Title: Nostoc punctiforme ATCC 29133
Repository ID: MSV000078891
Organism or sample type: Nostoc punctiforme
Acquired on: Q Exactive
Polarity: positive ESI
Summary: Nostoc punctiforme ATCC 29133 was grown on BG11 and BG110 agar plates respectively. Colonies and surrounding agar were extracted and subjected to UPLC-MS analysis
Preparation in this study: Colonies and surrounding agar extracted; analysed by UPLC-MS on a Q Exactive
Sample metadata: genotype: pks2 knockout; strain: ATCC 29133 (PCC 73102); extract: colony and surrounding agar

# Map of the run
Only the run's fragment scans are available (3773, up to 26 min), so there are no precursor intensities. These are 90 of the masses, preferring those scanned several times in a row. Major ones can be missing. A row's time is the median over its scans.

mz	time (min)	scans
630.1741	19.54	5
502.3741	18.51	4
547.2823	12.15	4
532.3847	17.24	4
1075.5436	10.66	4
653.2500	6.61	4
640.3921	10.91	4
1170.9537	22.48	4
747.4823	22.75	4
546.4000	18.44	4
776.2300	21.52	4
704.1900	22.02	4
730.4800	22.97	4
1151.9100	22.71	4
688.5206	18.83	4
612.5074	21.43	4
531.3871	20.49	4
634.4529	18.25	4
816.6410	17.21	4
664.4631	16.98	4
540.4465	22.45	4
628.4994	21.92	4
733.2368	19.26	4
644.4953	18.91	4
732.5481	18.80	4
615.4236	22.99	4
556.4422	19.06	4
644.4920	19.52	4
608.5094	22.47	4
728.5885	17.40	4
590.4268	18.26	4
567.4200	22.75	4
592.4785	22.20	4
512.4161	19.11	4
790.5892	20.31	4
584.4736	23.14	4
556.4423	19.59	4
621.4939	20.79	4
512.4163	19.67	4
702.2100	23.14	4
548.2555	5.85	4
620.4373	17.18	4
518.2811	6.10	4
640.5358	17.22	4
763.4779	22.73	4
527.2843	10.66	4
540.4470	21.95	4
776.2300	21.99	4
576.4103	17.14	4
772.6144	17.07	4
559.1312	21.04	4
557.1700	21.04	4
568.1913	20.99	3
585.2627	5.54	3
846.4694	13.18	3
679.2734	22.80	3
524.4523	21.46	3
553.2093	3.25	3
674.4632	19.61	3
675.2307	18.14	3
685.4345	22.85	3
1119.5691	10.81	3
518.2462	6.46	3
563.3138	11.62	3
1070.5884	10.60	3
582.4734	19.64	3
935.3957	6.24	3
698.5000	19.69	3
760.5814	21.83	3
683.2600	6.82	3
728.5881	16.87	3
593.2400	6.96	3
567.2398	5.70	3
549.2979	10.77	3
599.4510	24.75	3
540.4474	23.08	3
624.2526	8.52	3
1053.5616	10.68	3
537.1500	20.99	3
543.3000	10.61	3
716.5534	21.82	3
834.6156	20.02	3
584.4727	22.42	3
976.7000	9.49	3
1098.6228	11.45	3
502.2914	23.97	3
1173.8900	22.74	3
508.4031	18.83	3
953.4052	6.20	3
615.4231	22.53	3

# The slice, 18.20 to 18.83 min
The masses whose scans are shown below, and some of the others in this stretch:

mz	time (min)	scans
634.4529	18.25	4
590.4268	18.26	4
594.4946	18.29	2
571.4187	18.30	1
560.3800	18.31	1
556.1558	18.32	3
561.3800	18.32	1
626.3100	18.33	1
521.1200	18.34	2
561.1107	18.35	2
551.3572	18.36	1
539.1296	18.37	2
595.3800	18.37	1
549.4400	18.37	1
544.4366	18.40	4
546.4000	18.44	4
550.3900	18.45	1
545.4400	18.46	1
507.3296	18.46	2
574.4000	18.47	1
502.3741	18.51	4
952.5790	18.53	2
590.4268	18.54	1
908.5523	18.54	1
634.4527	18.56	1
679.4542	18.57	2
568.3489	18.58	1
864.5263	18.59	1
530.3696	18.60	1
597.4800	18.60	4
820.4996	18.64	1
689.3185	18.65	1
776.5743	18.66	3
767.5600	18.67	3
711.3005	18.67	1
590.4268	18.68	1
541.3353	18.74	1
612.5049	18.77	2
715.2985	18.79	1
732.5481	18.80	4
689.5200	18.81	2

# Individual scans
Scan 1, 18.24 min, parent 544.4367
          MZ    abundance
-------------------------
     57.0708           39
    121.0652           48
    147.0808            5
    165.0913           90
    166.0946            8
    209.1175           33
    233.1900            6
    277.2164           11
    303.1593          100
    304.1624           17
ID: C34H58NO4+; most likely C34H54O4 as [M+NH4]+. No structure assigned.
Chance of each structure for C34H54O4 [M+NH4]+:
- CC(C)(C)CC(C)(C)c1ccc(OCCOCCOCCOc2ccc(C(C)(C)CC(C)(C)C)cc2)cc1 (in silico): 0.17
- other: 0.83

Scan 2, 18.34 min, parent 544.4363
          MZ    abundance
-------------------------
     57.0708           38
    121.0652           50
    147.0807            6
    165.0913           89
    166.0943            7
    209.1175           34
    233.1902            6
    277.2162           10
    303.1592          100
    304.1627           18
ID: C34H58NO4+; most likely C34H54O4 as [M+NH4]+. No structure assigned.
Chance of each structure for C34H54O4 [M+NH4]+:
- CC(C)(C)CC(C)(C)c1ccc(OCCOCCOCCOc2ccc(C(C)(C)CC(C)(C)C)cc2)cc1 (in silico): 0.17
- other: 0.83

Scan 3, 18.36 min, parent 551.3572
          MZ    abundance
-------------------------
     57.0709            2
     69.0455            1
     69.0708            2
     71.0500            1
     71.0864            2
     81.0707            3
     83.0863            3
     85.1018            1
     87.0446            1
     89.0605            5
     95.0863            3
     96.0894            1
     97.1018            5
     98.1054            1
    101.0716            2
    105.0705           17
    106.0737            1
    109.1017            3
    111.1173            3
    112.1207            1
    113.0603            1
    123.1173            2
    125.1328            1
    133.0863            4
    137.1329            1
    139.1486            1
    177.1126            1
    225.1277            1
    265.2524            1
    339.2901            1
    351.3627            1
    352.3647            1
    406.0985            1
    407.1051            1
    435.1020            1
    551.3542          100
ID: [M+Na]+ of C29H52O8; a weak lead is CCCCCCCCCc1ccc(OCCOCCOCCOCCOCCOCCOCCO)cc1 or something close to it. This ion alone may not settle the call.

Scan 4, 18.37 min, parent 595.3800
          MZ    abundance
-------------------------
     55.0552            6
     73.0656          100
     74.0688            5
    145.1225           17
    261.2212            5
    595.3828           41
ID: [M+Na]+ of C31H56O9; a weak lead is CCCCCCCCCc1ccc(OCCOCCOCCOCCOCCOCCOCCOCCO)cc1 or something close to it. Class: Phenol ethers. This ion alone may not settle the call.

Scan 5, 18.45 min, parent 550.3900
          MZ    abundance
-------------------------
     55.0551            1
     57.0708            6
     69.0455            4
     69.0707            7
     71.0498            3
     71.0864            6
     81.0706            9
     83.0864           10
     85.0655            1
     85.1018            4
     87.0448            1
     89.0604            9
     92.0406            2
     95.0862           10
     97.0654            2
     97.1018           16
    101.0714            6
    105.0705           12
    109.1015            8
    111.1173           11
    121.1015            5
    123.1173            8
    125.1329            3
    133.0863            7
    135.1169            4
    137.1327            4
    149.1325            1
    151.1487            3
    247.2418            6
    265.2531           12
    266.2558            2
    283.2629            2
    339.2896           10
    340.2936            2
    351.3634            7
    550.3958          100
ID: Fragments with one fitting formula: 111.1173 C8H15+, 105.0705 C8H9+, 97.1018 C7H13+, 95.0862 C7H11+, 83.0864 C6H11+.

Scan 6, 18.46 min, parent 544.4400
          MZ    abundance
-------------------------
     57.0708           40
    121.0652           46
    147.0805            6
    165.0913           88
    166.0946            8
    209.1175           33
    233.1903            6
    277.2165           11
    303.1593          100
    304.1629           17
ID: C34H58NO4+; most likely C34H54O4 as [M+NH4]+. No structure assigned.
Chance of each structure for C34H54O4 [M+NH4]+:
- CC(C)(C)CC(C)(C)c1ccc(OCCOCCOCCOc2ccc(C(C)(C)CC(C)(C)C)cc2)cc1 (in silico): 0.17
- other: 0.83

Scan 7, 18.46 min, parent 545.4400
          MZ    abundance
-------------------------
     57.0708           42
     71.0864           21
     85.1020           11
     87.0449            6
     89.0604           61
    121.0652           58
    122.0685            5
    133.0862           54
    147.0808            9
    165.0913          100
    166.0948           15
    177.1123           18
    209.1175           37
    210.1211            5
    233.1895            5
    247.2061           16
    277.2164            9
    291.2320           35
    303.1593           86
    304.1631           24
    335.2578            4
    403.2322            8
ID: C34H58NO4+; most likely C34H54O4 as [M+NH4]+. No structure assigned. The selected precursor is its M+1 isotope peak.

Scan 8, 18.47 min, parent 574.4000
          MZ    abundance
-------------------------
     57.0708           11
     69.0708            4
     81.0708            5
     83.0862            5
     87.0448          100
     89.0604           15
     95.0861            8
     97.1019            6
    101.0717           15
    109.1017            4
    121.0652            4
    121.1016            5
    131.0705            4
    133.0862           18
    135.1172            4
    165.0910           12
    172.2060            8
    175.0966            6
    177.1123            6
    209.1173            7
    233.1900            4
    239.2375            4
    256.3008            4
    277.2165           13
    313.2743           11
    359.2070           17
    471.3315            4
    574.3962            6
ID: Fragments with one fitting formula: 172.2060 C11H26N+, 101.0717 C4H9N2O+, 89.0604 C4H9O2+, 87.0448 C4H7O2+, 57.0708 C4H9+.

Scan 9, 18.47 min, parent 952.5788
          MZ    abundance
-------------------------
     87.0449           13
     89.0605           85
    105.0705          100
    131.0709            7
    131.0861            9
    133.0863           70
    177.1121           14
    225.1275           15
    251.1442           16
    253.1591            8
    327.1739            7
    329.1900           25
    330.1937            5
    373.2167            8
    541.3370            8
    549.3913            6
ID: Fragments with one fitting formula: 131.0861 C10H11+, 105.0705 C8H9+, 89.0605 C4H9O2+, 87.0449 C4H7O2+. Possible markers: 89.0605 (polyethylene glycol unit).

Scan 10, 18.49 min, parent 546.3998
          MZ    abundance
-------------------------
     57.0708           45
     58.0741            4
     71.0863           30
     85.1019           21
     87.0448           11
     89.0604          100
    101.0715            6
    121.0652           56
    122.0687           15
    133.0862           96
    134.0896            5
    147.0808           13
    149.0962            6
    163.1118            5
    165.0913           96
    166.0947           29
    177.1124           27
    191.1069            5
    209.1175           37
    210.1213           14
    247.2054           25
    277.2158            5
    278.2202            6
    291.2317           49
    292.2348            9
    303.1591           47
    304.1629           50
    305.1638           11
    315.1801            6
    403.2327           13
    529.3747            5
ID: Appears at about the same time as scan 3, and the two masses fit one molecule, C29H52O8, as [M+Na]+ there and [M+NH4]+ here. [M+NH4]+ of C29H52O8; a weak lead is CCCCCCCCCc1ccc(OCCOCCOCCOCCOCCOCCOCCO)cc1 or something close to it. Class: Benzene and substituted derivatives.
Chance of each structure for C29H52O8 [M+NH4]+:
- CCCCCCCCCc1ccc(OCCOCCOCCOCCOCCOCCOCCO)cc1: 0.21
- CCCCCCC(C)(C)c1ccc(OCCOCCOCCOCCOCCOCCOCCO)cc1: 0.18
- other: 0.61

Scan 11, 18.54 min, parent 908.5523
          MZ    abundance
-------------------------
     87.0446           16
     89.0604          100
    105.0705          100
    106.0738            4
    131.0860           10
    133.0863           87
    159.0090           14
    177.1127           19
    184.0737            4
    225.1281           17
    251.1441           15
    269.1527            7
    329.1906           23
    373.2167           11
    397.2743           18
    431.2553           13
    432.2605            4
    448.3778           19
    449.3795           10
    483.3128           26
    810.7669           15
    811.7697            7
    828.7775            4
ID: Fragments with one fitting formula: 131.0860 C10H11+, 105.0705 C8H9+, 89.0604 C4H9O2+, 87.0446 C4H7O2+. Possible markers: 89.0604 (polyethylene glycol unit).

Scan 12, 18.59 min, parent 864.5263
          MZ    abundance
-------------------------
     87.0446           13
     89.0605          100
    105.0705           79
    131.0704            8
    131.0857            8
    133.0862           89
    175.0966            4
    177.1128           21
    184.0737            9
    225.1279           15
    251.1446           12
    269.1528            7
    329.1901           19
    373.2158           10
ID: Fragments with one fitting formula: 131.0857 C10H11+, 105.0705 C8H9+, 89.0605 C4H9O2+, 87.0446 C4H7O2+. Possible markers: 89.0605 (polyethylene glycol unit).

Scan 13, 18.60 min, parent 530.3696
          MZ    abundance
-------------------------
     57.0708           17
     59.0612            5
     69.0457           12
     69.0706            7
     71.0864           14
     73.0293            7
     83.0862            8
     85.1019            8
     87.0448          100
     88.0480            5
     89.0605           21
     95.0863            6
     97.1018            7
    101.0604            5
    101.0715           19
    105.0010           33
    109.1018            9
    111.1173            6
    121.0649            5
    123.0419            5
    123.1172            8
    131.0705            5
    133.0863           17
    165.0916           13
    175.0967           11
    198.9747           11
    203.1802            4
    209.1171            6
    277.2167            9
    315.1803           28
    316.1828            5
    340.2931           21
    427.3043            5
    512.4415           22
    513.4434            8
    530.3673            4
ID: Fragments with one fitting formula: 101.0715 C4H9N2O+, 89.0605 C4H9O2+, 87.0448 C4H7O2+, 71.0864 C5H11+, 57.0708 C4H9+. Possible markers: 89.0605 (polyethylene glycol unit).

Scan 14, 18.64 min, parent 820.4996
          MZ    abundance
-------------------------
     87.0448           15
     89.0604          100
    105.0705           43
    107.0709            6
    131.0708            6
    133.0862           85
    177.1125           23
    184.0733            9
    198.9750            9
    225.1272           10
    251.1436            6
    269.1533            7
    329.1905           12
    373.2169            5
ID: Fragments with one fitting formula: 107.0709 C4H11O3+, 105.0705 C8H9+, 89.0604 C4H9O2+, 87.0448 C4H7O2+. Possible markers: 89.0604 (polyethylene glycol unit).

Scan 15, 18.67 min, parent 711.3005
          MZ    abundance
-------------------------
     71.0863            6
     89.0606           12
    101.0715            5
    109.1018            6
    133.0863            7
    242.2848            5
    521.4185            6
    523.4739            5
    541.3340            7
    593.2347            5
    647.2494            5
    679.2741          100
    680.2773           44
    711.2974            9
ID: Mass differences fit CH4O to 679.2741. Fragments with one fitting formula: 109.1018 C8H13+, 101.0715 C4H9N2O+, 89.0606 C4H9O2+, 71.0863 C5H11+.

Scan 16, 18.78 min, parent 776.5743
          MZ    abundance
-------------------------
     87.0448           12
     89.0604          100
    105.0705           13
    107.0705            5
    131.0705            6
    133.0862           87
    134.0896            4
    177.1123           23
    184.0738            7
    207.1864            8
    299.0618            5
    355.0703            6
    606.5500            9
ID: Best ion formula, uncertain: C38H82NO14+. Class: Organooxygen compounds.
Chance of each structure for C38H78O14 [M+NH4]+:
- CCCCCCCCCCCCOCCOCCOCCOCCOCCOCCOCCOCCOCCOCCOCCOCCOCCO: 0.42
- other: 0.58

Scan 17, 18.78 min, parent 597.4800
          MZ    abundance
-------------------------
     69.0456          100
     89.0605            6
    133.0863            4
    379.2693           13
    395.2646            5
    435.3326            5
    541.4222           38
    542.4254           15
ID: Mass differences fit C4H8 to 541.4222. Fragments with one fitting formula: 89.0605 C4H9O2+, 69.0456 C3H5N2+.

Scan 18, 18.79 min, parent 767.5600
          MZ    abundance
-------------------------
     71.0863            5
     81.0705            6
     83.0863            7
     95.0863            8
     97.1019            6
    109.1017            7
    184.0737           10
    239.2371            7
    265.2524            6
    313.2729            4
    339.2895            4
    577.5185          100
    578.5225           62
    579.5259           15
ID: Fragments with one fitting formula: 109.1017 C8H13+, 97.1019 C7H13+, 95.0863 C7H11+, 83.0863 C6H11+, 81.0705 C6H9+.

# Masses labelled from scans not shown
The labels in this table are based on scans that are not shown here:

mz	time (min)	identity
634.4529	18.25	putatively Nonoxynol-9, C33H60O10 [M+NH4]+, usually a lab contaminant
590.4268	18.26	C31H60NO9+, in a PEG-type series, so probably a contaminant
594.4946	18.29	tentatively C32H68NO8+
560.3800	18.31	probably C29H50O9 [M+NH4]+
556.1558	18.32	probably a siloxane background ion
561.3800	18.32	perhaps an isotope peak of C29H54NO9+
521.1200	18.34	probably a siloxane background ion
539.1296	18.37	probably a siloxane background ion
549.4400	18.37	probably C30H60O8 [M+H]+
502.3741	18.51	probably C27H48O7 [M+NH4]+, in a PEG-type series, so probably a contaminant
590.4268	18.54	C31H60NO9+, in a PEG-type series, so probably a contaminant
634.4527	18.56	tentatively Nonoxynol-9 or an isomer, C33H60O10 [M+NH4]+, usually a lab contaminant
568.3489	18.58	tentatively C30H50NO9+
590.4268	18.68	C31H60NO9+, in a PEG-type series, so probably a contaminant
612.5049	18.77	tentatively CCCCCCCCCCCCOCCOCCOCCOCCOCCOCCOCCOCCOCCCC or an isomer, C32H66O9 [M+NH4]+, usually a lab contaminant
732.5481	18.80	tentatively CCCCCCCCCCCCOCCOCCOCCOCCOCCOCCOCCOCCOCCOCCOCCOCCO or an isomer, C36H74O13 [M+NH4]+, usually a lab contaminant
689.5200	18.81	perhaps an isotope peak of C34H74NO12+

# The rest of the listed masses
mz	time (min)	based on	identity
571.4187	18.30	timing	probably [M+Na]+ of the molecule that gives 549.4400 (C30H60O8)
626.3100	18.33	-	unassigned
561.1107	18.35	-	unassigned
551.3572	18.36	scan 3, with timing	probably [M+Na]+ of the molecule that gives 546.4000 (tentatively CCCCCCCCCc1ccc(OCCOCCOCCOCCOCCOCCOCCO)cc1 or an isomer), usually a lab contaminant
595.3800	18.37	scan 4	tentatively CCCCCCCCCc1ccc(OCCOCCOCCOCCOCCOCCOCCOCCO)cc1 or an isomer, C31H56O9 [M+Na]+, usually a lab contaminant
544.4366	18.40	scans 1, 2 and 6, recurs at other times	probably C34H54O4 [M+NH4]+ (perhaps background, or a peak's tail)
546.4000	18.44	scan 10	tentatively CCCCCCCCCc1ccc(OCCOCCOCCOCCOCCOCCOCCO)cc1 or an isomer, C29H52O8 [M+NH4]+, usually a lab contaminant
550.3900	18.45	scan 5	unassigned
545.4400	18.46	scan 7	perhaps an isotope peak of C34H58NO4+
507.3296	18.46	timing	probably [M+Na]+ of the molecule that gives 502.3741 (C27H48O7), in a PEG-type series, so probably a contaminant
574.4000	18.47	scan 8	unassigned
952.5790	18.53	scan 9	unassigned
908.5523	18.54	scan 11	unassigned
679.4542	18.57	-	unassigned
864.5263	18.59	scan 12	unassigned
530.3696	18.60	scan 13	unassigned
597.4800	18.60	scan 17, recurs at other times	unassigned (perhaps background, or a peak's tail)
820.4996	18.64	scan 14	unassigned
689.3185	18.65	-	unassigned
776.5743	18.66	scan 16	tentatively C38H82NO14+, in a PEG-type series, so probably a contaminant
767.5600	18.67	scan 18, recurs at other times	unassigned (perhaps background, or a peak's tail)
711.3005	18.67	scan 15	unassigned
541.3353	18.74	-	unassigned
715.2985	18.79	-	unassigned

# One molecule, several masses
- At 18.37 min, 2 masses probably come from one molecule, C30H60O8: 549.4400 [M+H]+ and 571.4187 [M+Na]+.
- At 18.44 min, 2 masses probably come from one molecule, tentatively CCCCCCCCCc1ccc(OCCOCCOCCOCCOCCOCCOCCO)cc1 or an isomer (C29H52O8), usually a lab contaminant: 546.4000 [M+NH4]+ and 551.3572 [M+Na]+.
- At 18.51 min, 2 masses probably come from one molecule, C27H48O7, in a PEG-type series, so probably a contaminant: 502.3741 [M+NH4]+ and 507.3296 [M+Na]+.